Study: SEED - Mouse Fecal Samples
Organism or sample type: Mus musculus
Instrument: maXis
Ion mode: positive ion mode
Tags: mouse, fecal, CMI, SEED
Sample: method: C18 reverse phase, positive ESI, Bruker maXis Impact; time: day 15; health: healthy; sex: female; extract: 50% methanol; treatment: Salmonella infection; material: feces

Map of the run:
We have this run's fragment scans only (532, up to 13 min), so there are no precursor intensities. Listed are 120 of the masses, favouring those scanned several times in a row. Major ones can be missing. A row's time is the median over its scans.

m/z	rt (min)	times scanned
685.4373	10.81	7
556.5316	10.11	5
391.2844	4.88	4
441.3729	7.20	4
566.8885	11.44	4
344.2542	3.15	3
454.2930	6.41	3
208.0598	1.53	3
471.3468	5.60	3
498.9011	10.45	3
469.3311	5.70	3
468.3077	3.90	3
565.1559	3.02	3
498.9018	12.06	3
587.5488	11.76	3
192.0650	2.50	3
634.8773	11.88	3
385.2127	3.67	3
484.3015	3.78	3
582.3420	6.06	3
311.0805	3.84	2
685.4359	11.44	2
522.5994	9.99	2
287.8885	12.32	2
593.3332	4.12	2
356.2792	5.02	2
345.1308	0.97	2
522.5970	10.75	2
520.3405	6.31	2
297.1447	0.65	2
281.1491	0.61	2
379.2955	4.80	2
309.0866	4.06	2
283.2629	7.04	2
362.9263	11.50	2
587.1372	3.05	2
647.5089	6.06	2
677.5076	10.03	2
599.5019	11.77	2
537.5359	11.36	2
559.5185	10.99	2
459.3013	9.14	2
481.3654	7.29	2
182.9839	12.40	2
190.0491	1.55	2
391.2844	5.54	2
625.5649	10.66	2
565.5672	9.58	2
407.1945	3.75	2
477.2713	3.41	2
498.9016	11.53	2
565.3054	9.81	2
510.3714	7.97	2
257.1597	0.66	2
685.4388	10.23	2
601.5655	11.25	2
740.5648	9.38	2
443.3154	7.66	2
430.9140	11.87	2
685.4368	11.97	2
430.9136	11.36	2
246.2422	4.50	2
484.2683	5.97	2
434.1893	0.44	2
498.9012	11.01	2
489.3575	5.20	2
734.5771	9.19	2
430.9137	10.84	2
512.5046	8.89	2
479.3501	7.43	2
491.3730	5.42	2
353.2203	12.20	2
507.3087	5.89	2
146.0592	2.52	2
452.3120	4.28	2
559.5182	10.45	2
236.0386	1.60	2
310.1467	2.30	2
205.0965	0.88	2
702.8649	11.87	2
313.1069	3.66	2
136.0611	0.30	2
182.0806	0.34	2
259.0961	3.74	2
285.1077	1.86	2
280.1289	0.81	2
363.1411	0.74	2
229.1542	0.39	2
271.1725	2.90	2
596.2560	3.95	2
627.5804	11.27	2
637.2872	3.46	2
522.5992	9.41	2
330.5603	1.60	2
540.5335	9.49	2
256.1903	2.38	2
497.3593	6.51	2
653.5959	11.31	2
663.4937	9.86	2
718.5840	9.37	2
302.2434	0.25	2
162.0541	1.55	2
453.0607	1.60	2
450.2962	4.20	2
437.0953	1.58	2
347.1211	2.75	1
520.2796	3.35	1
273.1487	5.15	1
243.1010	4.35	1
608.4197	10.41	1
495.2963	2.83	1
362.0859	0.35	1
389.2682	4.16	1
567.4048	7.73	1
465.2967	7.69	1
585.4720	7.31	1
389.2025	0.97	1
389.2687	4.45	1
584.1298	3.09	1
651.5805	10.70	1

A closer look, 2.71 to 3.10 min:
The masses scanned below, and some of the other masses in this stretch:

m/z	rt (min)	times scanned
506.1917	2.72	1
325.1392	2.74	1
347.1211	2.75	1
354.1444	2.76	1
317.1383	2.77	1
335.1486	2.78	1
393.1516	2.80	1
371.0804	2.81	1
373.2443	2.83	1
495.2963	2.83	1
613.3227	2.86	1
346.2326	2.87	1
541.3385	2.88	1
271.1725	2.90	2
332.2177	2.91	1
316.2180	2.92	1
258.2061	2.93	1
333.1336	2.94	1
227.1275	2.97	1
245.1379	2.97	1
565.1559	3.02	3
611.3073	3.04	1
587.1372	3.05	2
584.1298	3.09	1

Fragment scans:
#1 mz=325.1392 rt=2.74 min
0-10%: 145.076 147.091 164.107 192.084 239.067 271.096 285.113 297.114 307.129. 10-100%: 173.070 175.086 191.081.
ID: [M+H]+ of C15H20N2O6, probably Quinoxalinedione + 2Methyl +, Cc1cc2[nH]c(=O)c(=O)n(CC(O)C(O)C(O)CO)c2cc1C. (p = 0.77). Likely class: Diazanaphthalenes.
Fragment ions:
  147.091: C9H11N2+
  173.070: C10H9N2O+
  175.086: C10H11N2O+
  191.081: C10H11N2O2+ (*n1c(=O)c(=O)[nH]c2cc(C)c(C)cc21)
  307.129: C15H19N2O5+ (loss of H2O)
Candidates for C15H20N2O6 [M+H]+, with the chance of each:
  Quinoxalinedione + 2Methyl +, Cc1cc2[nH]c(=O)c(=O)n(CC(O)C(O)C(O)CO)c2cc1C: 77%
  Cc1cc2[nH]c(=O)c(=O)[nH]c2c(CC(O)C(O)C(O)CO)c1C: 5%
  other: 18%

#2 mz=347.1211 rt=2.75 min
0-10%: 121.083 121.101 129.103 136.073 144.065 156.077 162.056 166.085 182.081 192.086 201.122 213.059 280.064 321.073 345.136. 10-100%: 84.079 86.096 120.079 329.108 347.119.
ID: Appears at about the same time as scan 1, and the two masses fit one molecule, C15H20N2O6, as [M+H]+ there and [M+Na]+ here. [M+Na]+ of C15H20N2O6, probably Quinoxalinedione + 2Methyl +, Cc1cc2[nH]c(=O)c(=O)n(CC(O)C(O)C(O)CO)c2cc1C. (p = 0.73). Likely class: Diazanaphthalenes. Another ion of the same compound would help confirm this.
Fragment ions:
  86.096: C5H12N+
  120.079: C8H10N+
  121.101: C9H13+
  136.073: C6H11NNaO+
  144.065: C6H10NO3+
  156.077: C9H11NNa+
  166.085: C9H12NO2+
  182.081: C9H12NO3+
  192.086: C7H14NO5+
  201.122: C9H17N2O3+
  280.064: C10H13N2NaO6+•
  329.108: C15H18N2NaO5+ (loss of H2O)
  347.119: C15H20N2NaO6+ (precursor)

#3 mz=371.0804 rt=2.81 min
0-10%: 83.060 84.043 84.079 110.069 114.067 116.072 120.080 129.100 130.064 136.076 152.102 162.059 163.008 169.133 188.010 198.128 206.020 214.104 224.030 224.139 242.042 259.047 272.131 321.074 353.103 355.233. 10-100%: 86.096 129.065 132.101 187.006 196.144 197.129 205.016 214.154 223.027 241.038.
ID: By mass alone: 169.133 C9H17N2O+, 129.065 C5H9N2O2+, 86.096 C5H12N+, 84.043 C4H6NO+, 83.060 C4H7N2+. No formula scored well. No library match.

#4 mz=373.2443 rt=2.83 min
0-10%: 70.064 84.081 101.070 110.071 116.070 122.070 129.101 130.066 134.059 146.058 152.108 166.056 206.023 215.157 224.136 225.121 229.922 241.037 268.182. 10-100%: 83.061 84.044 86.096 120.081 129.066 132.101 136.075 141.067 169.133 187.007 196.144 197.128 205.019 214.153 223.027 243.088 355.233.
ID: Likely formula C17H32N4O5 ([M+H]+, ion C17H33N4O5+). (p = 0.95).
Fragment ions:
  70.064: C4H8N+
  83.061: C4H7N2+
  84.044: C4H6NO+
  84.081: C5H10N+
  86.096: C5H12N+
  101.070: C4H9N2O+
  110.071: C5H8N3+
  116.070: C5H10NO2+
  120.081: C8H10N+
  122.070: C6H8N3+
  129.066: C5H9N2O2+
  132.101: C6H14NO2+
  134.059: C8H8NO+
  136.075: C8H10NO+
  169.133: C9H17N2O+
  196.144: C10H18N3O+
  197.128: C10H17N2O2+
  214.153: C10H20N3O2+
  225.121: C11H17N2O3+
  355.233: C17H31N4O4+ (loss of H2O)
Candidates for C17H32N4O5 [M+H]+, with the chance of each:
  Gln-Ile-Leu, CCC(C)C(NC(=O)C(N)CCC(N)=O)C(=O)NC(CC(C)C)C(=O)O: 13%
  Gln-Leu-Leu, CC(C)CC(NC(=O)C(CC(C)C)NC(=O)C(N)CCC(N)=O)C(=O)O: 12%
  Gln-Leu-Ile, CCC(C)C(NC(=O)C(CC(C)C)NC(=O)C(N)CCC(N)=O)C(=O)O: 8%
  Gln-Ile-Ile, CCC(C)C(NC(=O)C(NC(=O)C(N)CCC(N)=O)C(C)CC)C(=O)O: 6%
  other: 61%

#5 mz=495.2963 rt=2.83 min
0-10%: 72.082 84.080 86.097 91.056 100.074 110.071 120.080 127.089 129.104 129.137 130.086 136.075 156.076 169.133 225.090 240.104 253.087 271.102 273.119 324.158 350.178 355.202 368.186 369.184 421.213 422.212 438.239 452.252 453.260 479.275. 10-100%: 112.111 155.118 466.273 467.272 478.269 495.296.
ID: Likely formula C28H38N4O4 ([M+H]+, ion C28H39N4O4+). (p = 0.91).
Fragment ions:
  84.080: C5H10N+
  86.097: C5H12N+
  100.074: C5H10NO+
  110.071: C5H8N3+
  112.111: C7H14N+
  120.080: C8H10N+
  130.086: C6H12NO2+
  136.075: C8H10NO+
  156.076: C6H10N3O2+
  169.133: C9H17N2O+
  225.090: C15H13O2+
  253.087: C19H11N+•
  324.158: C20H22NO3+
  350.178: C25H22N2+•
  355.202: C21H27N2O3+
  369.184: C26H25O2+
  452.252: C26H34N3O4+ (loss of C2H5N)
  453.260: C26H35N3O4+•
  478.269: C28H36N3O4+ (loss of NH3)
  495.296: C28H39N4O4+ (precursor)
Candidates for C28H38N4O4 [M+H]+, with the chance of each:
  O=C1CC2NCCCNCCCCN(CCCN1)C(=O)CCc1ccc(O)c(c1)Oc1ccc2cc1 (in silico): 14%
  O=C1CC2NCCCNCCCCN(CCCN1)C(=O)C(Cc1ccc(O)cc1)c1cc2ccc1O (in silico): 3%
  other: 83%

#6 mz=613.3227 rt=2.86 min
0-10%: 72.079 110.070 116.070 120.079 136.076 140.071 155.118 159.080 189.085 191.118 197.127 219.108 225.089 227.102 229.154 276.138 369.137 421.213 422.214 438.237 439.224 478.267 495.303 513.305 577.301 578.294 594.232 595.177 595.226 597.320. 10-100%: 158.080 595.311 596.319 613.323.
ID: Mass differences fit H2O to 595.311. By mass alone: 155.118 C8H15N2O+. Candidate ion formulas, none certain: C32H45N4O8+, score 0.27. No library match.

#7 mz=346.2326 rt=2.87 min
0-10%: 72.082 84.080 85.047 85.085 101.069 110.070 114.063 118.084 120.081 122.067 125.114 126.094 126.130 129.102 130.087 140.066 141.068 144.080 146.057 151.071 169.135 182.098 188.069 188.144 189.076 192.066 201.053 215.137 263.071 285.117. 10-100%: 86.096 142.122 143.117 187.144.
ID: Likely formula C16H31N3O5 ([M+H]+, ion C16H32N3O5+). (p = 0.96). Likely class: Polypeptides.
Fragment ions:
  84.080: C5H10N+
  86.096: C5H12N+
  110.070: C5H8N3+
  142.122: C8H16NO+
  143.117: C7H15N2O+
  187.144: C9H19N2O2+
  215.137: C10H19N2O3+
Candidates for C16H31N3O5 [M+H]+, with the chance of each:
  Thr-Ile-Leu, CCC(C)C(NC(=O)C(N)C(C)O)C(=O)NC(CC(C)C)C(=O)O: 10%
  Thr-Ile-Ile, CCC(C)C(NC(=O)C(NC(=O)C(N)C(C)O)C(C)CC)C(=O)O: 8%
  Thr-Leu-Ile, CCC(C)C(NC(=O)C(CC(C)C)NC(=O)C(N)C(C)O)C(=O)O: 5%
  Thr-Leu-Leu, CC(C)CC(NC(=O)C(CC(C)C)NC(=O)C(N)C(C)O)C(=O)O: 4%
  other: 73%

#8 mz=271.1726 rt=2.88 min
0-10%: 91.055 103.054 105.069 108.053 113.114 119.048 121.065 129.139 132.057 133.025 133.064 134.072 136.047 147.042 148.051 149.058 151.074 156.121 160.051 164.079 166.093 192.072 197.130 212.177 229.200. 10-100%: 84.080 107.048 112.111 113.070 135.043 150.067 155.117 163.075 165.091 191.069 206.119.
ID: By mass alone: 112.111 C7H14N+, 84.080 C5H10N+. Commonly read as 84.080 (lysine or pipecolate immonium), though other structures fit. No formula scored well. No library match.

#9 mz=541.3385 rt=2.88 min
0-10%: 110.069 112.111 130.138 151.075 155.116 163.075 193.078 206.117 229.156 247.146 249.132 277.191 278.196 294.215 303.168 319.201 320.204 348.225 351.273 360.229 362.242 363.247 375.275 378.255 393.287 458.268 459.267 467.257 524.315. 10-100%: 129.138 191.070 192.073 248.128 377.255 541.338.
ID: Likely formula C30H44N4O5 ([M+H]+, ion C30H45N4O5+). (p = 0.73).
Fragment ions:
  112.111: C7H14N+
  129.138: C7H17N2+
  151.075: C9H11O2+
  155.116: C8H15N2O+
  191.070: C11H11O3+
  206.117: C12H16NO2+
  247.146: C19H19+
  248.128: C14H18NO3+
  303.168: C17H23N2O3+
  319.201: C18H27N2O3+
  362.242: C20H32N3O3+
  377.255: C25H33N2O+
  393.287: C26H37N2O+
  541.338: C30H45N4O5+ (precursor)

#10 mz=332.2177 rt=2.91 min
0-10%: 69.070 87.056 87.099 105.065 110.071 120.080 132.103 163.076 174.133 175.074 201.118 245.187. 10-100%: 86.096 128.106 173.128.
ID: Likely formula C15H29N3O5 ([M+H]+, ion C15H30N3O5+). (p = 0.96). Likely class: Carboxylic acids and derivatives.
Fragment ions:
  86.096: C5H12N+
  128.106: C7H14NO+
  173.128: C8H17N2O2+
  175.074: C11H11O2+
Candidates for C15H29N3O5 [M+H]+, with the chance of each:
  Ser-Ile-Ile, CCC(C)C(NC(=O)C(NC(=O)C(N)CO)C(C)CC)C(=O)O: 16%
  Ser-Ile-Leu, CCC(C)C(NC(=O)C(N)CO)C(=O)NC(CC(C)C)C(=O)O: 10%
  Ser-Leu-Leu, CC(C)CC(NC(=O)C(CC(C)C)NC(=O)C(N)CO)C(=O)O: 4%
  Ser-Leu-Ile, CCC(C)C(NC(=O)C(CC(C)C)NC(=O)C(N)CO)C(=O)O: 4%
  other: 66%

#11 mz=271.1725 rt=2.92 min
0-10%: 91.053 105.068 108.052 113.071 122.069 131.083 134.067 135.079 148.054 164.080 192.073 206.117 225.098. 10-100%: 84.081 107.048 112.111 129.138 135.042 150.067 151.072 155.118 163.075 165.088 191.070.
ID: By mass alone: 129.138 C7H17N2+, 112.111 C7H14N+, 84.081 C5H10N+. No formula scored well. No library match.

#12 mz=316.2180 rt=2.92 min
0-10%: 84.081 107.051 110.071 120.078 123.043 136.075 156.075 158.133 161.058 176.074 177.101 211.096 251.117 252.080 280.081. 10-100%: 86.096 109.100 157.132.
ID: By mass alone: 109.100 C8H13+, 86.096 C5H12N+. Commonly read as 86.096 (leucine or isoleucine immonium), though other structures fit. No formula scored well. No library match.

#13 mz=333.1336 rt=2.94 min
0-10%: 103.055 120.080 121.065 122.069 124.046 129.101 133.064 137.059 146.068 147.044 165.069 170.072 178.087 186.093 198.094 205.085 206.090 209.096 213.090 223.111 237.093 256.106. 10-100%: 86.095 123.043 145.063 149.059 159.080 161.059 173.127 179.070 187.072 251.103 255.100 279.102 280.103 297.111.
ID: Mass differences fit 2 H2O to 297.111. By mass alone: 120.080 C8H10N+, 86.095 C5H12N+. Commonly read as 86.095 (leucine or isoleucine immonium), though other structures fit. No formula scored well. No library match.

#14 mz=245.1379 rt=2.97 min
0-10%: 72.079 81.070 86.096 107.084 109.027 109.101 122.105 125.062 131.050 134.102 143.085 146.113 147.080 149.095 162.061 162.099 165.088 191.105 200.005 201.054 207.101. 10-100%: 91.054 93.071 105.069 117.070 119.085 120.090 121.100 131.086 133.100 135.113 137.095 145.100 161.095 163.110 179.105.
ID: Ion formula probably C12H21O5+. (p = 0.65).
Fragment ions:
  81.070: C6H9+
  91.054: C7H7+
  105.069: C8H9+
  107.084: C8H11+
  109.027: C6H5O2+
  109.101: C8H13+
  117.070: C9H9+
  119.085: C9H11+
  121.100: C9H13+
  133.100: C10H13+
  137.095: C9H13O+
  143.085: C11H11+
  145.100: C11H13+
  147.080: C10H11O+
  149.095: C10H13O+
  161.095: C11H13O+
  163.110: C11H15O+
  179.105: C11H15O2+
  191.105: C12H15O2+ (loss of 3 H2O)

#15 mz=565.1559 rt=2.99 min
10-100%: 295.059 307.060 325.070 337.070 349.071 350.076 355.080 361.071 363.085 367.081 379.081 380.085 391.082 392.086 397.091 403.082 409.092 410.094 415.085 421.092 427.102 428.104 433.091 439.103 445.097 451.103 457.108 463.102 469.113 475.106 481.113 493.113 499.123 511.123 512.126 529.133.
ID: Ion formula C26H29O14+; adduct and structure open. (p = 1.00). Likely class: Flavonoids.
Fragment ions:
  295.059: C17H11O5+
  307.060: C18H11O5+
  325.070: C18H13O6+
  337.070: C19H13O6+
  355.080: C19H15O7+
  367.081: C20H15O7+
  397.091: C21H17O8+
  415.085: C17H19O12+
  427.102: C22H19O9+
  433.091: C24H17O8+
  439.103: C23H19O9+
  445.097: C18H21O13+
  451.103: C24H19O9+
  463.102: C25H19O9+
  469.113: C24H21O10+
  475.106: C19H23O14+ (loss of C7H6)
  481.113: C25H21O10+
  493.113: C26H21O10+
  499.123: C25H23O11+
  511.123: C26H23O11+ (loss of 3 H2O)
  529.133: C26H25O12+ (loss of 2 H2O)

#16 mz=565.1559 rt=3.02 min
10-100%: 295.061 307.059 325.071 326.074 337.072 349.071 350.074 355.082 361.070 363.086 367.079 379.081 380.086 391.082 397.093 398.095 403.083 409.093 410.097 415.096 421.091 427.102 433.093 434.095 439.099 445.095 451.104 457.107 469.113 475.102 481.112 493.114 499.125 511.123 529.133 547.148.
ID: Isoschaftoside, C26H28O14, [M+H]+, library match (level 2). SMILES O=c1cc(-c2ccc(O)cc2)oc2c(C3OC(CO)C(O)C(O)C3O)c(O)c(C3OCC(O)C(O)C3O)c(O)c12 The isomer O=c1cc(-c2ccc(O)cc2)oc2c(C3OC(CO)C(O)C(O)C3O)c(O)c(C3OC(CO)C(O)C3O)c(O)c12 fits about as well. (Phenylpropanoids and polyketides > Flavonoids).
Fragment ions:
  307.059: C18H11O5+
  325.071: C18H13O6+
  367.079: C20H15O7+
  403.083: C16H19O12+
  421.091: C23H17O8+
  427.102: C22H19O9+
  439.099: C23H19O9+
  445.095: C18H21O13+
  451.104: C17H23O14+
  475.102: C26H19O9+
  481.112: C25H21O10+
  511.123: C26H23O11+ (loss of 3 H2O)
  529.133: C26H25O12+ (loss of 2 H2O)

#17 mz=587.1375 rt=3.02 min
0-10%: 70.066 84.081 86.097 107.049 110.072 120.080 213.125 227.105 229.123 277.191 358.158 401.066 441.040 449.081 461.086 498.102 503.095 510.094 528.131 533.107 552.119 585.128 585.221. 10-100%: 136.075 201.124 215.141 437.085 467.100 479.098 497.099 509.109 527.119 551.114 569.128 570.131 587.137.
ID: Appears at about the same time as scan 16, and together they fit one molecule, C26H28O14, as [M+H]+ there and [M+Na]+ here. Without that clue: Best formula C22H19FN10O9 as [M+H]+; not identified further.
Fragment ions:
  70.066: C4H8N+
  84.081: C5H10N+
  86.097: C5H12N+
  120.080: C8H10N+
  136.075: C8H10NO+
  441.040: C17H9N6O9+
  467.100: C14H15N10O9+
  479.098: C15H15N10O9+
  497.099: C19H15N9O8+•
  533.107: C22H14FN10O6+ (loss of 3 H2O)
  551.114: C22H16FN10O7+ (loss of 2 H2O)
  552.119: C22H18N9O9+ (loss of H2FN)
  569.128: C22H18FN10O8+ (loss of H2O)
  587.137: C22H20FN10O9+ (precursor)

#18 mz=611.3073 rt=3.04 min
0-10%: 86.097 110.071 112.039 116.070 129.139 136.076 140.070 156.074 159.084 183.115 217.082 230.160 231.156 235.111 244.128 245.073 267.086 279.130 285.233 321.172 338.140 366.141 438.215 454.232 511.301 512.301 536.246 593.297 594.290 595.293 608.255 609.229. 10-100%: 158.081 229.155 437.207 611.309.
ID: Mass differences fit H2O to 593.297. By mass alone: 158.081 C7H12NO3+, 140.070 C7H10NO2+, 136.076 C8H10NO+, 112.039 C5H6NO2+. Candidate ion formulas, none certain: C32H43N4O8+, score 0.20; C35H44N2NaO6+, score 0.12. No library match.

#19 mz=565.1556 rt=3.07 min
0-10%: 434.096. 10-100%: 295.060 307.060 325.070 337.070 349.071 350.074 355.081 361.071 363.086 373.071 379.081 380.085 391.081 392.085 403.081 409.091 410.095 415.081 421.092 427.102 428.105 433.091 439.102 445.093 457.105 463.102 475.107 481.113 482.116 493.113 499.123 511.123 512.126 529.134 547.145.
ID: Ion formula C26H29O14+; adduct and structure open. (p = 1.00).
Fragment ions:
  295.060: C17H11O5+
  307.060: C18H11O5+
  325.070: C18H13O6+
  337.070: C19H13O6+
  355.081: C19H15O7+
  403.081: C23H15O7+
  415.081: C24H15O7+
  421.092: C23H17O8+
  427.102: C22H19O9+
  433.091: C24H17O8+
  439.102: C23H19O9+
  445.093: C18H21O13+
  463.102: C25H19O9+
  475.107: C19H23O14+ (loss of C7H6)
  481.113: C25H21O10+
  493.113: C26H21O10+
  499.123: C25H23O11+
  511.123: C26H23O11+ (loss of 3 H2O)
  529.134: C26H25O12+ (loss of 2 H2O)
  547.145: C26H27O13+ (loss of H2O)

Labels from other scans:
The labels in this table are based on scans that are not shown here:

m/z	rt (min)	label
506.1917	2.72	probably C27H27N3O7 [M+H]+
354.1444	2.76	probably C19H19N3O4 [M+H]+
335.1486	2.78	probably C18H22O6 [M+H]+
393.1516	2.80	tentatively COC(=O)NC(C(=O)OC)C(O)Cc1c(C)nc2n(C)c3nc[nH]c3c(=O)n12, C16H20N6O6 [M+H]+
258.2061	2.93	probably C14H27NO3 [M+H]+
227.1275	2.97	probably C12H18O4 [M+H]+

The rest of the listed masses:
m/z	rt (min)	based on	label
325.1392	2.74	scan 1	likely Quinoxalinedione + 2Methyl +, C15H20N2O6 [M+H]+
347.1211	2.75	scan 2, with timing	probably [M+Na]+ of the molecule that gives 325.1392 (likely Quinoxalinedione + 2Methyl +)
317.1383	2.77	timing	probably [M+H-H2O]+ of the molecule that gives 335.1486 (C18H22O6)
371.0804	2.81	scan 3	unassigned
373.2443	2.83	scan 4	probably C17H32N4O5 [M+H]+
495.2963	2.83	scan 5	probably C28H38N4O4 [M+H]+
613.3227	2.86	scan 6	unassigned
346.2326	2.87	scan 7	probably C16H31N3O5 [M+H]+
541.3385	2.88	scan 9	probably C30H44N4O5 [M+H]+
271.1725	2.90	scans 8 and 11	unassigned
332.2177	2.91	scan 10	probably C15H29N3O5 [M+H]+
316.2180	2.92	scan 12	unassigned
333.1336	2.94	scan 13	unassigned
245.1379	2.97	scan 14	tentatively C12H21O5+
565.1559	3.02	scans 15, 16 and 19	putatively Isoschaftoside or an isomer, C26H28O14 [M+H]+
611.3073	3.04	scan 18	unassigned
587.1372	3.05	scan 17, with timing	probably C22H19FN10O9 [M+H]+, though it may just be [M+Na]+ of the molecule that gives 565.1559 (putatively Isoschaftoside or an isomer)
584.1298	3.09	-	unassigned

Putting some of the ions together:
- At 2.74 min, 2 masses probably come from one molecule, likely Quinoxalinedione + 2Methyl + (C15H20N2O6): 325.1392 [M+H]+ and 347.1211 [M+Na]+.
- At 2.78 min, 2 masses probably come from one molecule, C18H22O6: 335.1486 [M+H]+ and 317.1383 [M+H-H2O]+.